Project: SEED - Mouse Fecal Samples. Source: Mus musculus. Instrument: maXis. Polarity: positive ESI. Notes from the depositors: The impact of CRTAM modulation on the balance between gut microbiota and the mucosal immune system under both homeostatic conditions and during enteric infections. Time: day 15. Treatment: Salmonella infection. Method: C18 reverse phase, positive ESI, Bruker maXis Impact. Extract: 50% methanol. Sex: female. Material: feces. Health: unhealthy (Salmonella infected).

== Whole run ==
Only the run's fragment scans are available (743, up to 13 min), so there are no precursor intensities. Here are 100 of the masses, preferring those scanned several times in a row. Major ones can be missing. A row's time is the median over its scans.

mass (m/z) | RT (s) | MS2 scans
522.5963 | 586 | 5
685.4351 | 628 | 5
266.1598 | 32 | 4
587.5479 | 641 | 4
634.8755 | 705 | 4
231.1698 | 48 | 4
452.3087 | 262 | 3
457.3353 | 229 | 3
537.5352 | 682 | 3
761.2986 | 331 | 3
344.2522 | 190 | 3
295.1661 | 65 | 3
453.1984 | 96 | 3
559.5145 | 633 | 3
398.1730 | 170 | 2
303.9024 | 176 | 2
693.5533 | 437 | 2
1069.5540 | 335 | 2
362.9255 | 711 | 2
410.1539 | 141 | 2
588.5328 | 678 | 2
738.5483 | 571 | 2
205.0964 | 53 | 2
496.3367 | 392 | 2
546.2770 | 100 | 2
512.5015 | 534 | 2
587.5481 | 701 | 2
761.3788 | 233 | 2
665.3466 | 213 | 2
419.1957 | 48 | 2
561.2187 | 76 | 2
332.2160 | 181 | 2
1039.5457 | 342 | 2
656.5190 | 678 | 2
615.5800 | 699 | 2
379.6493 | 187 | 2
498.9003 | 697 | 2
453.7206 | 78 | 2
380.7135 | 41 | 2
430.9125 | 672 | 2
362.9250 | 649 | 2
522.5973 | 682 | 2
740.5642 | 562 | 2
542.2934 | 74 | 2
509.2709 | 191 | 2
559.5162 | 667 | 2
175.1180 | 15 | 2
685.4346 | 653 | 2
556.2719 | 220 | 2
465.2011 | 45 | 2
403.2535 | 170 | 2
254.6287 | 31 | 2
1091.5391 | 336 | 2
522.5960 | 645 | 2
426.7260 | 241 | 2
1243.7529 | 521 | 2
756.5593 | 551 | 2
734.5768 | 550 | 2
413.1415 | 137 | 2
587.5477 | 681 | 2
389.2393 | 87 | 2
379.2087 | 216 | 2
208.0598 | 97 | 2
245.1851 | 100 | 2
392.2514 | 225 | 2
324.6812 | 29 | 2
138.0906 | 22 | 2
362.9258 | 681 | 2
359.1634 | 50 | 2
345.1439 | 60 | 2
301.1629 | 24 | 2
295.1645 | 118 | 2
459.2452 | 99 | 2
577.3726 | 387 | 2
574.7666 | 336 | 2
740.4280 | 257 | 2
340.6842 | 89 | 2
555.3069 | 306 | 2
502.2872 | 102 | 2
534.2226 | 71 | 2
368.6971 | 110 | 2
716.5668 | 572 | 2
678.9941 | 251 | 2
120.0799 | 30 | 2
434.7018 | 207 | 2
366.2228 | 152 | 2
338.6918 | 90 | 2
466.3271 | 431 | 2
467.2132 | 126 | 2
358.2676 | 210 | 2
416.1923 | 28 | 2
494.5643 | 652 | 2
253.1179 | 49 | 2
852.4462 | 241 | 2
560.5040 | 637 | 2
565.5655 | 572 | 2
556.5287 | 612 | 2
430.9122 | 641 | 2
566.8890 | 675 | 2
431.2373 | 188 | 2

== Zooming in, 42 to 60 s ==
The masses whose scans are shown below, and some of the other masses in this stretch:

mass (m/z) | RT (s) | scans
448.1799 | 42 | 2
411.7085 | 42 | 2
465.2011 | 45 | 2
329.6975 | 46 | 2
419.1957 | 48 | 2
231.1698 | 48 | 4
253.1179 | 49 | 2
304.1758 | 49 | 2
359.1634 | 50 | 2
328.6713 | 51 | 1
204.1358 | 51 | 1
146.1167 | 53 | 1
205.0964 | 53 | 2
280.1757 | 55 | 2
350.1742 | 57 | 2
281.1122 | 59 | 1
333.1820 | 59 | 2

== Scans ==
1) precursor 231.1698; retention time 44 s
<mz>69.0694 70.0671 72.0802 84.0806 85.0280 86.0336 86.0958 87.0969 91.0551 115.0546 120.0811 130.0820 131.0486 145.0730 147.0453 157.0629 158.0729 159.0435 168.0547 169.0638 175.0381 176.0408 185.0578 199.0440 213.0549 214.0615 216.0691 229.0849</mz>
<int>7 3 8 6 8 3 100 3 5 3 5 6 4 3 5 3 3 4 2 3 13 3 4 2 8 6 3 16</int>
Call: Likely formula C11H22N2O3 ([M+H]+, ion C11H23N2O3+). Estimated probability 0.81.
Assigned peaks:
m/z 86.0958 C5H12N+ (C6H11NO3 lost)
m/z 85.0280 C4H5O2+ (C7H18N2O lost)
m/z 84.0806 C5H10N+ (C6H13NO3 lost)
m/z 72.0802 C4H10N+ (C7H13NO3 lost)
m/z 69.0694 C5H9+ (C6H14N2O3 lost)

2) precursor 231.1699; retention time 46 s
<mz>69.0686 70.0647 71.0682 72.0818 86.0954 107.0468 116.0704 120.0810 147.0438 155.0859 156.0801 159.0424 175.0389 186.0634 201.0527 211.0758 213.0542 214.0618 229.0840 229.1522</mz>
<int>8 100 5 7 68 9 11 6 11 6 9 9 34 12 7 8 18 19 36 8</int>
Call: Likely formula C11H22N2O3 ([M+H]+, ion C11H23N2O3+). Estimated probability 0.90. Likely class: Carboxylic acids and derivatives.
Assigned peaks:
m/z 116.0704 C5H10NO2+ (C6H13NO lost)
m/z 86.0954 C5H12N+ (C6H11NO3 lost)
m/z 70.0647 C4H8N+ (C7H15NO3 lost)
m/z 69.0686 C5H9+ (C6H14N2O3 lost)

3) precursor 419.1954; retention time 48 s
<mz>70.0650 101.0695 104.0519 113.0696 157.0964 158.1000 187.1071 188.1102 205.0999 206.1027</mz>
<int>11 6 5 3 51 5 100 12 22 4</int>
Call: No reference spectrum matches. Formula: undetermined. Small ions: 101.0695 C4H9N2O+, 70.0650 C4H8N+.

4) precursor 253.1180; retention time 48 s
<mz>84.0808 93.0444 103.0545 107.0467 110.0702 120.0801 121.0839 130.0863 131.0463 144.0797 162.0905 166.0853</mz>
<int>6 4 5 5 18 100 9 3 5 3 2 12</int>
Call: [M+H]+ of C12H16N2O4; a weak lead is Ser-phe, NC(CO)C(=O)NC(Cc1ccccc1)C(=O)O or something close to it. Estimated probability 0.66. Likely class: Carboxylic acids and derivatives.
Assigned peaks:
m/z 166.0853 C9H12NO2+ (C3H5NO2 lost)
m/z 103.0545 C8H7+ (C4H10N2O4 lost)
m/z 84.0808 C5H10N+ (C7H7NO4 lost)

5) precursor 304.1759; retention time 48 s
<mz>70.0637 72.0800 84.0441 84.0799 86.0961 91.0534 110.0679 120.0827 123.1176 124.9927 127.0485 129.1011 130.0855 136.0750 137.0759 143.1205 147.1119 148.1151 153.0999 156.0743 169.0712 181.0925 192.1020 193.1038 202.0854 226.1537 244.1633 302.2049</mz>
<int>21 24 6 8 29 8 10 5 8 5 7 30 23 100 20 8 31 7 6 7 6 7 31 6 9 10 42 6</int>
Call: Tentative composition C14H26NO6+. The call may need more than this one scan. Estimated probability 0.73.
Assigned peaks:
m/z 202.0854 C12H12NO2+
m/z 91.0534 C7H7+

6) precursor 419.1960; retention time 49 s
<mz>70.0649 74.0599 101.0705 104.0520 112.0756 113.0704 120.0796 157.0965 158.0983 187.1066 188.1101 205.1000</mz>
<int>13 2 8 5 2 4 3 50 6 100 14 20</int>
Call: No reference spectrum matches. Formula: undetermined. Small ions: 101.0705 C4H9N2O+, 70.0649 C4H8N+.

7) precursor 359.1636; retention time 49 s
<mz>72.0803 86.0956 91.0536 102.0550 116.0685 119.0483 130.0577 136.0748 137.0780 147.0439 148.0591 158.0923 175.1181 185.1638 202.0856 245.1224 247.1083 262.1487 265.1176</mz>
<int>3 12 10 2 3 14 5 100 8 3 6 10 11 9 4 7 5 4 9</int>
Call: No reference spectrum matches. Formula: undetermined. Small ions: 91.0536 C7H7+, 86.0956 C5H12N+.

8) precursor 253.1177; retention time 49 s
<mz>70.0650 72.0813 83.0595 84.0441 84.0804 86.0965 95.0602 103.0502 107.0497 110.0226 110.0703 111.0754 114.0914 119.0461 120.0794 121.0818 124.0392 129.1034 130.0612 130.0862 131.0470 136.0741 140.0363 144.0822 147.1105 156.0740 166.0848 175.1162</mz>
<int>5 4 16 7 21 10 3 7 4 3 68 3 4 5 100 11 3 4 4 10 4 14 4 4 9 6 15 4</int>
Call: [M+H]+ of C12H16N2O4; a weak lead is Ser-phe, NC(CO)C(=O)NC(Cc1ccccc1)C(=O)O or something close to it. This scan alone may not settle the call. Estimated probability 0.61.
Assigned peaks:
m/z 166.0848 C9H12NO2+ (C3H5NO2 lost)
m/z 136.0741 C8H10NO+ (C4H7NO3 lost)
m/z 131.0470 C9H7O+ (C3H10N2O3 lost)
m/z 130.0862 C6H12NO2+ (C6H5NO2 lost)
m/z 103.0502 C3H7N2O2+ (C9H10O2 lost)
m/z 86.0965 C5H12N+ (C7H5NO4 lost)
m/z 84.0804 C5H10N+ (C7H7NO4 lost)
m/z 84.0441 C4H6NO+ (C8H11NO3 lost)
m/z 83.0595 C4H7N2+ (C8H10O4 lost)
m/z 72.0813 C4H10N+ (C8H7NO4 lost)
m/z 70.0650 C4H8N+ (C8H9NO4 lost)

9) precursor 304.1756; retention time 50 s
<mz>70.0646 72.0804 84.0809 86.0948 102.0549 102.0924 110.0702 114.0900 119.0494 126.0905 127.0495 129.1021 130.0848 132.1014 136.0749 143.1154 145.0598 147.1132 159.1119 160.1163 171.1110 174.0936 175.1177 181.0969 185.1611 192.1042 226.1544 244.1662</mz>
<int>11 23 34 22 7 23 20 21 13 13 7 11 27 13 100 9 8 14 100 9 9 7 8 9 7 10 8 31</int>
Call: Tentative composition C14H26NO6+. The call may need more than this one scan. Estimated probability 0.75.
Assigned peaks:
m/z 119.0494 C8H7O+

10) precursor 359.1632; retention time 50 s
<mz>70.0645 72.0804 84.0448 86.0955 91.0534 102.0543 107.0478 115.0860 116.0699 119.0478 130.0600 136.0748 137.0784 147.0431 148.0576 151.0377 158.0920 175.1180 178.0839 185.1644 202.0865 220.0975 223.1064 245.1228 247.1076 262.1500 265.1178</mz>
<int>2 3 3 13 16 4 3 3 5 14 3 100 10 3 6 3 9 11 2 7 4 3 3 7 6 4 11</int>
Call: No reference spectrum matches. Formula: undetermined. Small ions: 116.0699 C5H10NO2+, 91.0534 C7H7+, 86.0955 C5H12N+.

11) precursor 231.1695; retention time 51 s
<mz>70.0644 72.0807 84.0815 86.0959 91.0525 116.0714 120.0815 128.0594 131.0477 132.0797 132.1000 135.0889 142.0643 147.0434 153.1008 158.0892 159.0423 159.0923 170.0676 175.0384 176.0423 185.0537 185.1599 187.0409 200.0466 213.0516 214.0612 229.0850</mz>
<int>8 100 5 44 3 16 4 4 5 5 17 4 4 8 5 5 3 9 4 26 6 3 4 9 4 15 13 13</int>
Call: Likely formula C11H22N2O3 ([M+H]+, ion C11H23N2O3+). Estimated probability 0.84.
Candidates for C11H22N2O3 [M+H]+, with the chance of each:
Valylleucine, CC(C)CC(NC(=O)C(N)C(C)C)C(=O)O, p=0.24
none of these, p=0.76
Assigned peaks:
m/z 153.1008 C8H13N2O+
m/z 132.1000 C6H14NO2+ (C5H9NO lost)
m/z 132.0797 C9H10N+
m/z 86.0959 C5H12N+ (C6H11NO3 lost)
m/z 72.0807 C4H10N+ (C7H13NO3 lost)
m/z 70.0644 C4H8N+ (C7H15NO3 lost)

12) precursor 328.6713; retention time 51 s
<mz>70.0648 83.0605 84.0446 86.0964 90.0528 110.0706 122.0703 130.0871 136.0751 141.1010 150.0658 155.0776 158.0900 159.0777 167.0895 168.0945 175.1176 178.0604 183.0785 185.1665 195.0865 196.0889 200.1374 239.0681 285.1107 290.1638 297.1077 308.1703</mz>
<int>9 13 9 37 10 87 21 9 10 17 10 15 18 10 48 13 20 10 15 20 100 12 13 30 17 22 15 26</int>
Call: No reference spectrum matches. Formula: undetermined. Small ions: 86.0964 C5H12N+, 84.0446 C4H6NO+, 83.0605 C4H7N2+, 70.0648 C4H8N+.

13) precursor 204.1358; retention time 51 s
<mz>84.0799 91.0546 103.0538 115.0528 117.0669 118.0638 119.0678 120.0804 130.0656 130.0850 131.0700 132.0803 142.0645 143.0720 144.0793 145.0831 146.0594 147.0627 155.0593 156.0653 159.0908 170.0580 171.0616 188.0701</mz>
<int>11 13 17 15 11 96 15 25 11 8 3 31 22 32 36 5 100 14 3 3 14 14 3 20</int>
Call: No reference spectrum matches. Tentative formulas, best first: C13H18NO+ 0.40. Small ions: 144.0793 C10H10N+, 132.0803 C9H10N+, 118.0638 C8H8N+, 115.0528 C9H7+, 84.0799 C5H10N+.

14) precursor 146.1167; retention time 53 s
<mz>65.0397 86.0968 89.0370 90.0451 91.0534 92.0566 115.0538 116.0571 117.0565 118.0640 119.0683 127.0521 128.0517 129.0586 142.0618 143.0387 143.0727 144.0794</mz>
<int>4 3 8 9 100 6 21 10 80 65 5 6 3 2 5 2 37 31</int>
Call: The ion is C7H16NO2+. Much of the strong signal is not assigned to this ion.

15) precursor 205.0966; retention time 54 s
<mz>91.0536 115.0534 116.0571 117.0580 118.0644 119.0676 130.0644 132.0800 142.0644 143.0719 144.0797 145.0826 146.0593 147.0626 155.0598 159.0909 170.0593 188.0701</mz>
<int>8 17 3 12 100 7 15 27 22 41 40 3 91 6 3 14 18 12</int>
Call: Level 2: Tryptophan | C11H12N2O2 | [M+H]+ | NC(Cc1c[nH]c2ccccc12)C(=O)O. Class: Organoheterocyclic compounds / Indoles and derivatives.
Assigned peaks:
m/z 188.0701 C11H10NO2+ (NH3 lost)
m/z 170.0593 C11H8NO+ (H2O + NH3 lost)
m/z 159.0909 C10H11N2+ tryptophan immonium
m/z 146.0593 C9H8NO+ (C2H5NO lost)
m/z 144.0797 C10H10N+ (CH3NO2 lost)
m/z 143.0719 C10H9N+•
m/z 142.0644 C10H8N+ (CH5NO2 lost)
m/z 132.0800 C9H10N+ (C2H3NO2 lost)
m/z 130.0644 C9H8N+ indolylmethyl (quinolinium)
m/z 118.0644 C8H8N+ (C3H5NO2 lost)
m/z 115.0534 C9H7+ (C2H6N2O2 lost)
m/z 91.0536 C7H7+ (C4H6N2O2 lost)

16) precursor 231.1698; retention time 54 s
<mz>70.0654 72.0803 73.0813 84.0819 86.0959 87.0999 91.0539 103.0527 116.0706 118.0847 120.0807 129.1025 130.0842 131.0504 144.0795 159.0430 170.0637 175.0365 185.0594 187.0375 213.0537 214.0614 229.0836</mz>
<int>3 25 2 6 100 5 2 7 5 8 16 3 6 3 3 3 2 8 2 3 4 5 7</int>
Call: [M+H]+ of C11H22N2O3; a weak lead is H-Ile-Val-OH, CCC(C)C(N)C(=O)NC(C(=O)O)C(C)C or something close to it. Estimated probability 0.54. Likely class: Carboxylic acids and derivatives.
Candidates for C11H22N2O3 [M+H]+, with the chance of each:
H-Ile-Val-OH, CCC(C)C(N)C(=O)NC(C(=O)O)C(C)C, p=0.10
Leucylvaline, CC(C)CC(N)C(=O)NC(C(=O)O)C(C)C, p=0.09
none of these, p=0.81
Assigned peaks:
m/z 130.0842 C6H12NO2+ (C5H11NO lost)
m/z 118.0847 C5H12NO2+ (C6H11NO lost)
m/z 116.0706 C5H10NO2+ (C6H13NO lost)
m/z 103.0527 C8H7+
m/z 86.0959 C5H12N+ (C6H11NO3 lost)
m/z 72.0803 C4H10N+ (C7H13NO3 lost)

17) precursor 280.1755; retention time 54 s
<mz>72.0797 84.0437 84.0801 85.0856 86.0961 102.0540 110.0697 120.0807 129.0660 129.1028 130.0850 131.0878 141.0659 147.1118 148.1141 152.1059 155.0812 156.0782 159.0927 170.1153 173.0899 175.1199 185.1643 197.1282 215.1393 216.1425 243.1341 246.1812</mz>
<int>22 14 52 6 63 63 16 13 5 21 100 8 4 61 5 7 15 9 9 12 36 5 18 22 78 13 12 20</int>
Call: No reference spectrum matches. Formula: undetermined. Small ions: 102.0540 C4H8NO2+, 86.0961 C5H12N+, 84.0801 C5H10N+, 72.0797 C4H10N+.

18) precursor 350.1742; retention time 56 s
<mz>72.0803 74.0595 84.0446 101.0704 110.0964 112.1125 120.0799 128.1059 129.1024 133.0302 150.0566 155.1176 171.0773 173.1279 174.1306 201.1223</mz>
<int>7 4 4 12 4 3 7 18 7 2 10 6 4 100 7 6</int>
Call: [M+H]+ of C14H27N3O5S; a weak lead is Thr-Val-Met, CSCCC(NC(=O)C(NC(=O)C(N)C(C)O)C(C)C)C(=O)O or something close to it. Estimated probability 0.54. Likely class: Carboxylic acids and derivatives.
Assigned peaks:
m/z 201.1223 C9H17N2O3+ (C5H11NO2S lost)
m/z 173.1279 C8H17N2O2+ (C6H11NO3S lost)
m/z 155.1176 C8H15N2O+ (C6H13NO4S lost)
m/z 150.0566 C5H12NO2S+
m/z 129.1024 C6H13N2O+
m/z 128.1059 C7H14NO+
m/z 110.0964 C7H12N+
m/z 101.0704 C4H9N2O+
m/z 72.0803 C4H10N+

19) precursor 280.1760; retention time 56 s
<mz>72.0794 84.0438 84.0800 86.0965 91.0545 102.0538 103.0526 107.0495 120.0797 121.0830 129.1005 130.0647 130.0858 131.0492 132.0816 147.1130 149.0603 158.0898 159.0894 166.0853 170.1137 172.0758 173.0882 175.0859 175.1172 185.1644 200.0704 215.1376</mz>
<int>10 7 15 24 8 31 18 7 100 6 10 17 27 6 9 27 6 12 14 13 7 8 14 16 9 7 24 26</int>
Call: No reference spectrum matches. Formula: undetermined. Small ions: 130.0858 C6H12NO2+, 102.0538 C4H8NO2+, 86.0965 C5H12N+, 84.0800 C5H10N+, 72.0794 C4H10N+.

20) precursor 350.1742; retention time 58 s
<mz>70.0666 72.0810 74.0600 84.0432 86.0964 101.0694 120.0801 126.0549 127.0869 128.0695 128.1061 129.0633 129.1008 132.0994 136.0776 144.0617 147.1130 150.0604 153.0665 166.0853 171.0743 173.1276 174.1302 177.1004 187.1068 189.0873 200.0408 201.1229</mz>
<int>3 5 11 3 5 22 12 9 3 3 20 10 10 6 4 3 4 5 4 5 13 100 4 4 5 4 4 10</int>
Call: [M+H]+ of C14H27N3O5S; a weak lead is Thr-Val-Met, CSCCC(NC(=O)C(NC(=O)C(N)C(C)O)C(C)C)C(=O)O or something close to it. Estimated probability 0.50. Likely class: Carboxylic acids and derivatives.
Assigned peaks:
m/z 201.1229 C9H17N2O3+ (C5H11NO2S lost)
m/z 187.1068 C8H15N2O3+ (C6H13NO2S lost)
m/z 173.1276 C8H17N2O2+ (C6H11NO3S lost)
m/z 171.0743 C7H11N2O3+ (C7H17NO2S lost)
m/z 166.0853 C9H12NO2+
m/z 129.1008 C6H13N2O+
m/z 128.1061 C7H14NO+
m/z 126.0549 C6H8NO2+
m/z 101.0694 C4H9N2O+
m/z 86.0964 C5H12N+
m/z 74.0600 C3H8NO+
m/z 72.0810 C4H10N+

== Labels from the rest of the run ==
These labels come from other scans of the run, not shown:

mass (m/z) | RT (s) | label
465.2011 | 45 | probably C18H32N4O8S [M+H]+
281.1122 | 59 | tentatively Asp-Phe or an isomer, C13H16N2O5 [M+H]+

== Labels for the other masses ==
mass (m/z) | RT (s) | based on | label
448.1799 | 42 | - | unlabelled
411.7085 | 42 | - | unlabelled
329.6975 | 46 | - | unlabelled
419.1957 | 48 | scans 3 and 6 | unlabelled
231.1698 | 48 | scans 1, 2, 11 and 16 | tentatively H-Ile-Val-OH or an isomer, C11H22N2O3 [M+H]+
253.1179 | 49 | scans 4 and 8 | tentatively Ser-phe or an isomer, C12H16N2O4 [M+H]+
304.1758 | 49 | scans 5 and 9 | tentatively C14H26NO6+
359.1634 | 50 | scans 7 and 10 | unlabelled
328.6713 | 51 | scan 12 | unlabelled
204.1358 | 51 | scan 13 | unlabelled
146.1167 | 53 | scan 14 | probably C7H16NO2+ (the spectrum may be mixed)
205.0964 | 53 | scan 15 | putatively Tryptophan, C11H12N2O2 [M+H]+
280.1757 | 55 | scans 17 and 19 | unlabelled
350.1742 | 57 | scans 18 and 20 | tentatively Thr-Val-Met or an isomer, C14H27N3O5S [M+H]+
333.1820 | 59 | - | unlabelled